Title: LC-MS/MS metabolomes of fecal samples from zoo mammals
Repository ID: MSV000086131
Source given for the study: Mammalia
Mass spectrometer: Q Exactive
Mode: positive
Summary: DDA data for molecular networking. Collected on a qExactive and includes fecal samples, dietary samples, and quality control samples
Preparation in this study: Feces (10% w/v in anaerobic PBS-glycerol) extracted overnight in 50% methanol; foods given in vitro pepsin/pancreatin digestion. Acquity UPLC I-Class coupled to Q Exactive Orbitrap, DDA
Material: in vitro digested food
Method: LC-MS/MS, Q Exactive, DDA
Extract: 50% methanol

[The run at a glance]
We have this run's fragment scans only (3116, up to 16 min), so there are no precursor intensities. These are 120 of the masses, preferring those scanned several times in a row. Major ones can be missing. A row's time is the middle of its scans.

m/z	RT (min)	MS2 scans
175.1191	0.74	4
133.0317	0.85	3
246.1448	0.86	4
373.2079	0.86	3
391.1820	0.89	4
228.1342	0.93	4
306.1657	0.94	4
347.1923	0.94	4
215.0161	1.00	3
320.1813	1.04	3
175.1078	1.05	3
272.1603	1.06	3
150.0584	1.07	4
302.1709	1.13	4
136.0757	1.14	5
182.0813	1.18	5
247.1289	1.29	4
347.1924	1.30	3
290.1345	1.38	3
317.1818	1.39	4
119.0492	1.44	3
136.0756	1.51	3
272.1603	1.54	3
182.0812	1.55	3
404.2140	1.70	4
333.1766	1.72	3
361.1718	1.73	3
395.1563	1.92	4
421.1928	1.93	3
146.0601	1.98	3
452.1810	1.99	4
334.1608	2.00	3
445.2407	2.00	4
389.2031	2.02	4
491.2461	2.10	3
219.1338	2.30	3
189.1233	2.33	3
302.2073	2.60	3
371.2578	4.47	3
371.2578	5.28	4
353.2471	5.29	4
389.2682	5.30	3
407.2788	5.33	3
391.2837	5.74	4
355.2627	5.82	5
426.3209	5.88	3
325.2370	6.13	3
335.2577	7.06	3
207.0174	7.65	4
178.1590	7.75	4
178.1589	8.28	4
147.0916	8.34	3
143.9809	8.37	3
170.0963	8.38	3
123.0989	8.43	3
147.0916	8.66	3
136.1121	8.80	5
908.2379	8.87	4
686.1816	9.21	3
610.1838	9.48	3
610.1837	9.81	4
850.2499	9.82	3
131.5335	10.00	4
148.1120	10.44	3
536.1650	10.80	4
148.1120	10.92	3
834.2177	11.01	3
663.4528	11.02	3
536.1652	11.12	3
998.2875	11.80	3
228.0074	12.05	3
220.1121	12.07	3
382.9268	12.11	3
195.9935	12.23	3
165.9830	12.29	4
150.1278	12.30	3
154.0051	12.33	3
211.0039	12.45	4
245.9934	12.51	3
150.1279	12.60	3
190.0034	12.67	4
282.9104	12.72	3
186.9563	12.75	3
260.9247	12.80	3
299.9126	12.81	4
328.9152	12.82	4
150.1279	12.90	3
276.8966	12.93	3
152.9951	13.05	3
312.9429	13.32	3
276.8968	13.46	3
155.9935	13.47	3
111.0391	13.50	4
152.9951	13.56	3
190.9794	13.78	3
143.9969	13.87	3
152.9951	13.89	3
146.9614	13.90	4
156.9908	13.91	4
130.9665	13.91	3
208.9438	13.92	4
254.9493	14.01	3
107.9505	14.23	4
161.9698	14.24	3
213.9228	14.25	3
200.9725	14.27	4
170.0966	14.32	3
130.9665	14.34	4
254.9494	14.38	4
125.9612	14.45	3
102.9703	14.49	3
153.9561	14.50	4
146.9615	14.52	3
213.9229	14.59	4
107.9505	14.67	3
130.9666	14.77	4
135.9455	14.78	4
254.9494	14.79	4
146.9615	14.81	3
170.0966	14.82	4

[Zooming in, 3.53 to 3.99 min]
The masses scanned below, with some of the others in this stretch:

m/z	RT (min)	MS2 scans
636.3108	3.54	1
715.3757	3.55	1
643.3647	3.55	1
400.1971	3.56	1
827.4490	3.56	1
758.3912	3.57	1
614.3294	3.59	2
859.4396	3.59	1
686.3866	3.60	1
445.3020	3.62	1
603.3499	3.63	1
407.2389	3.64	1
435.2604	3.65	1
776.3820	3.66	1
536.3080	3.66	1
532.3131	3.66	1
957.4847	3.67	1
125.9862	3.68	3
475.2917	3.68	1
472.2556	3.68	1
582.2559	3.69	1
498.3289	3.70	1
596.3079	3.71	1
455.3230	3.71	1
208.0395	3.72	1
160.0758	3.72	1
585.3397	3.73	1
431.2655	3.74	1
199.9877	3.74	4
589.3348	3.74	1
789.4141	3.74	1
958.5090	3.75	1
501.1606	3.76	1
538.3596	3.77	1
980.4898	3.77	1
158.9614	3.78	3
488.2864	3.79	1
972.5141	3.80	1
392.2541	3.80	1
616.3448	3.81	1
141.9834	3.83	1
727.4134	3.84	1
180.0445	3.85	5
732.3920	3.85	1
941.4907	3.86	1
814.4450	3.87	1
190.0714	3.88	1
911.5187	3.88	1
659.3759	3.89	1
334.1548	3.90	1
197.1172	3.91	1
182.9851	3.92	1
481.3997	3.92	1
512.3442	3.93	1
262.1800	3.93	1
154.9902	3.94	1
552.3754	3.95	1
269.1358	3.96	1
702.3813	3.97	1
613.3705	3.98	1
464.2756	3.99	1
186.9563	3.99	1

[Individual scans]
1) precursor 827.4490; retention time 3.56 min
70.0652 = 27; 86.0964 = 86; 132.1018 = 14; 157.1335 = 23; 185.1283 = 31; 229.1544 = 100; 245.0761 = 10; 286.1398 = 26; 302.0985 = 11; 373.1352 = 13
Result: Peaks explained: 229.1544 C11H21N2O3+, 86.0964 C5H12N+. Best ion formula, uncertain: C37H63N8O13+.

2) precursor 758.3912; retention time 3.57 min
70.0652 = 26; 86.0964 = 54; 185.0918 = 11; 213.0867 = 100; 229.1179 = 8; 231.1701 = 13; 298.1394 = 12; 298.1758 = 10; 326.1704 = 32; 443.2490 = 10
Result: C33H56N7O13+; most likely C33H55N7O13 as [M+H]+. No structure assigned.

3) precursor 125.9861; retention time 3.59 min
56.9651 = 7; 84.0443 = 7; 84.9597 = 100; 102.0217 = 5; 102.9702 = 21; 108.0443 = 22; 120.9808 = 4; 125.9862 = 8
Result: Likely calcium adduct ion: CaC3H4NO2+.

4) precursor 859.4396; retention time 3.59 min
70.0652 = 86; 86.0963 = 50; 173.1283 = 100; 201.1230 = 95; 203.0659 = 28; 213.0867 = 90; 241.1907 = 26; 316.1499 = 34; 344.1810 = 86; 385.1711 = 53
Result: C37H63N8O15+; most likely C37H62N8O15 as [M+H]+. No structure assigned.

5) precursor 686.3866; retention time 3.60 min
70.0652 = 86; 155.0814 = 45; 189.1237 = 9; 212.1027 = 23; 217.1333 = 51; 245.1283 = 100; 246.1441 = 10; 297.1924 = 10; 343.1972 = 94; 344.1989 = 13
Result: Best ion formula, uncertain: C34H52N7O8+.

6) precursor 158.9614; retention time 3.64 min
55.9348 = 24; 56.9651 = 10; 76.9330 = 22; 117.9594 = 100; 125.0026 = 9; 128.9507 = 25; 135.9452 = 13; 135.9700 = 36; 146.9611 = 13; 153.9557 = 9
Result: Reads as salt cluster ion.

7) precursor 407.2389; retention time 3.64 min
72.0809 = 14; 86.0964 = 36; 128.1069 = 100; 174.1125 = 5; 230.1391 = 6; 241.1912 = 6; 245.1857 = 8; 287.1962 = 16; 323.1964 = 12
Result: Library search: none. Tentative formulas, best first: C18H35N2O8+, score 0.73. Under C18H35N2O8+: assigned product ions: 323.1964 C17H27N2O4+, 287.1962 C14H27N2O4+, 245.1857 C12H25N2O3+, 128.1069 C7H14NO+, 86.0964 C5H12N+, 72.0809 C4H10N+.

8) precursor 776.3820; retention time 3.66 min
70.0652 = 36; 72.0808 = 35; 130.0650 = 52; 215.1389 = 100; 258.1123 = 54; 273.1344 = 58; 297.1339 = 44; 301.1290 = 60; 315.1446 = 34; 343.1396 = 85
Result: Best ion formula, uncertain: C36H54N7O12+.

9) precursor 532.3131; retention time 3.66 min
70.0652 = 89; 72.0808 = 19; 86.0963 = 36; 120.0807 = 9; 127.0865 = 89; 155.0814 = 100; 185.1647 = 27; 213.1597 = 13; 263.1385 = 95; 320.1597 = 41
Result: C27H42N5O6+; most likely C27H41N5O6 as [M+H]+. No structure assigned. This scan alone may not settle the call.

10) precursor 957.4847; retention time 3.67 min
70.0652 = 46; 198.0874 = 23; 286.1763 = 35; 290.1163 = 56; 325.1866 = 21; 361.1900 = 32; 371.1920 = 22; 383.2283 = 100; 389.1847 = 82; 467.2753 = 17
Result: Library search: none. No formula scored well. Low-mass fragments fit 70.0652 C4H8N+. Possible markers: 70.0652 (proline immonium).

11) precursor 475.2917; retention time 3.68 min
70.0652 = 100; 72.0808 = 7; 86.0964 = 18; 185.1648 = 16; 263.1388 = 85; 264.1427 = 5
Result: C25H39N4O5+; most likely C25H38N4O5 as [M+H]+. No structure assigned. This scan alone may not settle the call.
Possible structures for C25H38N4O5 [M+H]+ (probability):
- CCC(C)C(NC(=O)C1CCCN1C(=O)C(Cc1ccccc1)NC(=O)C(N)C(C)C)C(=O)O (in silico) (0.11)
- CC(C)CC(NC(=O)C1CCCN1C(=O)C(Cc1ccccc1)NC(=O)C(N)C(C)C)C(=O)O (in silico) (0.04)
- something else (0.85)

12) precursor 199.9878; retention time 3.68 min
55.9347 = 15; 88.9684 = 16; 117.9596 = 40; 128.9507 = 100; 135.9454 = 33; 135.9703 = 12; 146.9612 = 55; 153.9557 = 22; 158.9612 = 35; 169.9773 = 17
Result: Reads as inorganic or metal-containing ion.

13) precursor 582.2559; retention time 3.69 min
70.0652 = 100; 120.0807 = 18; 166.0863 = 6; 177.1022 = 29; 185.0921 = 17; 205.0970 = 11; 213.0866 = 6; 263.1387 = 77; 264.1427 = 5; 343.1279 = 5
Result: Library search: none. No formula scored well. Low-mass fragments fit 166.0863 C9H12NO2+, 120.0807 C8H10N+, 70.0652 C4H8N+. Possible markers: 120.0807 (phenylalanine immonium), 70.0652 (proline immonium).

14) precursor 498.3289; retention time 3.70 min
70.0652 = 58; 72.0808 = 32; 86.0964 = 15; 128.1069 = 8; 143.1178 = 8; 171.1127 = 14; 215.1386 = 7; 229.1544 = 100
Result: Tentatively CCC(C)C(N)C(=O)NC(C(=O)N1CCCC1C(=O)NC(C(=O)NC(C)C(=O)O)C(C)C)C(C)C or a related isomer (C24H43N5O6, [M+H]+). Likely class: Polypeptides.

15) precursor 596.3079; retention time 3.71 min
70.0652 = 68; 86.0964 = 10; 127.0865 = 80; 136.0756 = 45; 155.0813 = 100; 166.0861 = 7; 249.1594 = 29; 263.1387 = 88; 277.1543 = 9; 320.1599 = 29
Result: Best ion formula, uncertain: C31H42N5O7+. This ion alone may not settle the call.

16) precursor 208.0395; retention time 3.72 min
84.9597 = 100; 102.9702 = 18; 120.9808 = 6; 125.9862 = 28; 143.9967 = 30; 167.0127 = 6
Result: Likely calcium adduct ion: CaC7H10N3O2+.

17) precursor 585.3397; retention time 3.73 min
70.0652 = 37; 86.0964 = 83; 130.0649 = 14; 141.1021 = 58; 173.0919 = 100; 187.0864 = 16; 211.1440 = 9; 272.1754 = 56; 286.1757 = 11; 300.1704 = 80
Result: Assigned ions: 300.1704 C17H22N3O2+, 173.0919 C7H13N2O3+, 141.1021 C7H13N2O+, 86.0964 C5H12N+. Best ion formula, uncertain: C30H45N6O6+.

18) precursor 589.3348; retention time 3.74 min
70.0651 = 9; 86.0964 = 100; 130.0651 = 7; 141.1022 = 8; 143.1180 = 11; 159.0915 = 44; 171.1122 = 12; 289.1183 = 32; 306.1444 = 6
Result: Best ion formula, uncertain: C29H45N6O7+.

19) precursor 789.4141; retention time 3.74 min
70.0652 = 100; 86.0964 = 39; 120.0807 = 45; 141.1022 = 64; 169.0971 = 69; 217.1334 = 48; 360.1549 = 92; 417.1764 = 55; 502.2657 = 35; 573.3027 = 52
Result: Best ion formula, uncertain: C37H57N8O11+.

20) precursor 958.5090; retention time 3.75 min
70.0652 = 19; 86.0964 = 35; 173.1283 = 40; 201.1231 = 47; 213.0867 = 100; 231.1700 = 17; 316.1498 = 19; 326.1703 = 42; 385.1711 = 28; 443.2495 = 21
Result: Best ion formula, uncertain: C42H72N9O16+.

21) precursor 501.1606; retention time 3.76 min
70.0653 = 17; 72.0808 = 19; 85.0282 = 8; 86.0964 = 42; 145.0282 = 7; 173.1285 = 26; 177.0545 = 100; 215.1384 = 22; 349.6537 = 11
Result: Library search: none. No formula scored well. Mass differences fit C12H20O10 to 177.0545. Low-mass fragments fit 173.1285 C8H17N2O2+, 86.0964 C5H12N+, 85.0282 C4H5O2+, 72.0808 C4H10N+, 70.0653 C4H8N+. Possible markers: 86.0964 (leucine or isoleucine immonium), 70.0653 (proline immonium).

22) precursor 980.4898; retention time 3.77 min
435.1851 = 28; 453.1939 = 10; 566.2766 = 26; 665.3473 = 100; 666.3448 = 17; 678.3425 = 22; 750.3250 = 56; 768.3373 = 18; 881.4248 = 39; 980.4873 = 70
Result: Best ion formula, uncertain: C42H71N9NaO16+.

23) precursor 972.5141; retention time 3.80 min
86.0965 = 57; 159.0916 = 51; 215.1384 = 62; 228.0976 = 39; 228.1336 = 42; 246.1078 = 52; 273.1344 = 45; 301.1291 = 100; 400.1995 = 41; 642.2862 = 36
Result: Assigned ions: 301.1291 C15H17N4O3+, 246.1078 C9H16N3O5+, 215.1384 C10H19N2O3+, 86.0965 C5H12N+. Best ion formula, uncertain: C45H70N11O13+.

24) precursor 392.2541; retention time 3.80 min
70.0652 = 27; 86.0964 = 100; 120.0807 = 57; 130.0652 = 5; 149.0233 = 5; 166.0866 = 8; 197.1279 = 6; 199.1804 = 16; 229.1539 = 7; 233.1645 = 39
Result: Fragments: 233.1645 C14H21N2O+, 120.0807 C8H10N+, 86.0964 C5H12N+. C21H34N3O4+; most likely C21H33N3O4 as [M+H]+. No structure assigned.
Possible structures for C21H33N3O4 [M+H]+ (probability):
- Ile-Phe-Ile, CCC(C)C(N)C(=O)NC(Cc1ccccc1)C(=O)NC(C(=O)O)C(C)CC (0.09)
- Leu-Phe-Ile, CCC(C)C(NC(=O)C(Cc1ccccc1)NC(=O)C(N)CC(C)C)C(=O)O (0.07)
- Leu-Phe-Leu, CC(C)CC(N)C(=O)NC(Cc1ccccc1)C(=O)NC(CC(C)C)C(=O)O (0.05)
- Ile-Phe-Leu, CCC(C)C(N)C(=O)NC(Cc1ccccc1)C(=O)NC(CC(C)C)C(=O)O (0.03)
- something else (0.76)

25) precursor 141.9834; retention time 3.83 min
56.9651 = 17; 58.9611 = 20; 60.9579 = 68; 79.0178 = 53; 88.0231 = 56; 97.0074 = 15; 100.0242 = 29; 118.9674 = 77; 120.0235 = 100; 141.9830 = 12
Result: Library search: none. No formula scored well. Low-mass fragments fit 79.0178 C5H3O+.

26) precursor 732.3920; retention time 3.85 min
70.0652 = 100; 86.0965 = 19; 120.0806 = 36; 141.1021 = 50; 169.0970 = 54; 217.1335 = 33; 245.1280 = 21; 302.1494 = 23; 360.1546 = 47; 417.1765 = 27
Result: Tentatively CCC(C)C(NC(=O)CNC(=O)C(CC(=O)O)NC(=O)C(Cc1ccccc1)NC(=O)C1CCCN1C(=O)C(C)N)C(=O)NC(CC(C)C)C(=O)O or a related isomer (C35H53N7O10, [M+H]+).
Possible structures for C35H53N7O10 [M+H]+ (probability):
- CCC(C)C(NC(=O)CNC(=O)C(CC(=O)O)NC(=O)C(Cc1ccccc1)NC(=O)C1CCCN1C(=O)C(C)N)C(=O)NC(CC(C)C)C(=O)O (0.23)
- something else (0.77)

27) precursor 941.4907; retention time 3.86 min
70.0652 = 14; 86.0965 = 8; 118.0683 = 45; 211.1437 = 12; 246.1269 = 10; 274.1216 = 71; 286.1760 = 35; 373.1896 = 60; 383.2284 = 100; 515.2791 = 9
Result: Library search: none. No formula scored well. Low-mass fragments fit 86.0965 C5H12N+, 70.0652 C4H8N+.

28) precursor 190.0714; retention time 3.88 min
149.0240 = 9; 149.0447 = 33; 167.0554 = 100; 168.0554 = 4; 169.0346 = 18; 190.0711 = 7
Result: Reads as siloxane background ion.

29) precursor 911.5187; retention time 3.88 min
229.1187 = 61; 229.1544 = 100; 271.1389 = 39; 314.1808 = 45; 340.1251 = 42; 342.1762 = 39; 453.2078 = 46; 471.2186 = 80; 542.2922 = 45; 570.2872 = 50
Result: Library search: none. No formula scored well.

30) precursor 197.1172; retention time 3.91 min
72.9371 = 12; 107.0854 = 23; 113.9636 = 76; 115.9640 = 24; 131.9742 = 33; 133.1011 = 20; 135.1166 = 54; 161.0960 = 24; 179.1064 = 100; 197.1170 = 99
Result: Tentatively Loliolide, CC1(C)CC(O)CC2(C)OC(=O)C=C12 (C11H16O3, [M+H]+).
Possible structures for C11H16O3 [M+H]+ (probability):
- Loliolide, CC1(C)CC(O)CC2(C)OC(=O)C=C12 (0.69)
- 8-hydroxy-5,5-dimethyl-4-oxatricyclo[5.2.1.02,6]decan-3-one, CC1(C)OC(=O)C2C3CC(O)C(C3)C21 (0.04)
- something else (0.27)

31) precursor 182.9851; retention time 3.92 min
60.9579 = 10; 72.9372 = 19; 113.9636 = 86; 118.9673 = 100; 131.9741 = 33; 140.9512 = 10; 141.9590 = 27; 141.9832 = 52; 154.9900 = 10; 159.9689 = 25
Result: Reads as inorganic or metal-containing ion.

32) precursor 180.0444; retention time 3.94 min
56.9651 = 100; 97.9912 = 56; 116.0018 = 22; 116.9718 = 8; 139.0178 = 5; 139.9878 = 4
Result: Likely calcium adduct ion: CaC6H10N3O+.

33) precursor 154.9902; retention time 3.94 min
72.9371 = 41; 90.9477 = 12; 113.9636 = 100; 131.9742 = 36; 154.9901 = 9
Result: Reads as inorganic or metal-containing ion.

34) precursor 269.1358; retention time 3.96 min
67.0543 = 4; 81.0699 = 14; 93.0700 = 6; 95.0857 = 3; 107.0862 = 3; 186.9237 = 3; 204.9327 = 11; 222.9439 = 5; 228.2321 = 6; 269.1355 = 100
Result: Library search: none. No formula scored well. Low-mass fragments fit 95.0857 C7H11+, 93.0700 C7H9+, 81.0699 C6H9+, 67.0543 C5H7+.

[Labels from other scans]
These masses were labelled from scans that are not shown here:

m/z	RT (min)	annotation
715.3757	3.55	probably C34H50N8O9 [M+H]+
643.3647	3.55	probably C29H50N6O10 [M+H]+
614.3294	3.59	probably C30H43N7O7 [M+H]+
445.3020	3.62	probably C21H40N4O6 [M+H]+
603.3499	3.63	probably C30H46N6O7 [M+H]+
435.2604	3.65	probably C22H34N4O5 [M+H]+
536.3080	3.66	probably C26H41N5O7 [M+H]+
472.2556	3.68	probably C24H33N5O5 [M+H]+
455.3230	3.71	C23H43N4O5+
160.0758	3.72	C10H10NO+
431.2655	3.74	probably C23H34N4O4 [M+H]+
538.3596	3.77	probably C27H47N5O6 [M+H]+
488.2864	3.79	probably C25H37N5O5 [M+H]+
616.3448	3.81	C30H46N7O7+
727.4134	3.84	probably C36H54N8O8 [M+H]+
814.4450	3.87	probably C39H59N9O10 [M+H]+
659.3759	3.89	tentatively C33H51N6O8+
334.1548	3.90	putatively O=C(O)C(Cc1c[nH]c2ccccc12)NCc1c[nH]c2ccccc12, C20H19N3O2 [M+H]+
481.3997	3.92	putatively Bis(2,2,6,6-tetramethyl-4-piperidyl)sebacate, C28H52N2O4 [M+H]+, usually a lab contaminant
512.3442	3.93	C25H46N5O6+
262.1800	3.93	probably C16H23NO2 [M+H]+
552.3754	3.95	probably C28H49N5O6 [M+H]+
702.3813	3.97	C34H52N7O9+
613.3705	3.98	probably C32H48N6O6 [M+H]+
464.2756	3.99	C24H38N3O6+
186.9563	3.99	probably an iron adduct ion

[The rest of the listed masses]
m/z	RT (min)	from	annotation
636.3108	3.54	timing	probably [M+Na]+ of the molecule that gives 614.3294 (C30H43N7O7)
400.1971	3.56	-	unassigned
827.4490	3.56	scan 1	tentatively C37H63N8O13+
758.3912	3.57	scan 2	probably C33H55N7O13 [M+H]+
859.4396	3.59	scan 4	probably C37H62N8O15 [M+H]+
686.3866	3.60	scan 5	tentatively C34H52N7O8+
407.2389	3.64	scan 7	unassigned
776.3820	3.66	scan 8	tentatively C36H54N7O12+
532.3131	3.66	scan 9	probably C27H41N5O6 [M+H]+
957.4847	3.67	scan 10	unassigned
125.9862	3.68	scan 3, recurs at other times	probably a calcium adduct ion (perhaps background, or a peak's tail)
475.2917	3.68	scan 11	probably C25H38N4O5 [M+H]+
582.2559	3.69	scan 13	unassigned
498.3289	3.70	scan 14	tentatively CCC(C)C(N)C(=O)NC(C(=O)N1CCCC1C(=O)NC(C(=O)NC(C)C(=O)O)C(C)C)C(C)C or an isomer, C24H43N5O6 [M+H]+
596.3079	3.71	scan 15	tentatively C31H42N5O7+
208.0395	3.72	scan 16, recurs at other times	probably a calcium adduct ion (perhaps background, or a peak's tail)
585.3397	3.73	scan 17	tentatively C30H45N6O6+
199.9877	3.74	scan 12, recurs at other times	probably an inorganic or metal-containing ion (perhaps background, or a peak's tail)
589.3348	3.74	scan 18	tentatively C29H45N6O7+
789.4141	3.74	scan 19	tentatively C37H57N8O11+
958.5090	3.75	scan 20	tentatively C42H72N9O16+
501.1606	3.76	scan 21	unassigned
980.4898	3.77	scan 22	tentatively C42H71N9NaO16+
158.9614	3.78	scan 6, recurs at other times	probably a salt cluster ion (perhaps background, or a peak's tail)
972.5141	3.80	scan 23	tentatively C45H70N11O13+
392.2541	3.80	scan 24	probably C21H33N3O4 [M+H]+
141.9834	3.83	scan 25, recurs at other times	unassigned (perhaps background, or a peak's tail)
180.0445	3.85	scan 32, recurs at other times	probably a calcium adduct ion (perhaps background, or a peak's tail)
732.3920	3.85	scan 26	tentatively CCC(C)C(NC(=O)CNC(=O)C(CC(=O)O)NC(=O)C(Cc1ccccc1)NC(=O)C1CCCN1C(=O)C(C)N)C(=O)NC(CC(C)C)C(=O)O or an isomer, C35H53N7O10 [M+H]+
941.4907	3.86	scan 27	unassigned
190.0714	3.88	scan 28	probably a siloxane background ion
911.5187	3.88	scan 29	unassigned
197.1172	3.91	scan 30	tentatively Loliolide, C11H16O3 [M+H]+
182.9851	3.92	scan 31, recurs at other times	probably an inorganic or metal-containing ion (perhaps background, or a peak's tail)
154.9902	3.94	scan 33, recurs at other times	probably an inorganic or metal-containing ion (perhaps background, or a peak's tail)
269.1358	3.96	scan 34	unassigned

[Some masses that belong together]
- At 3.59 min, 2 masses probably come from one molecule, C30H43N7O7: 614.3294 [M+H]+ and 636.3108 [M+Na]+.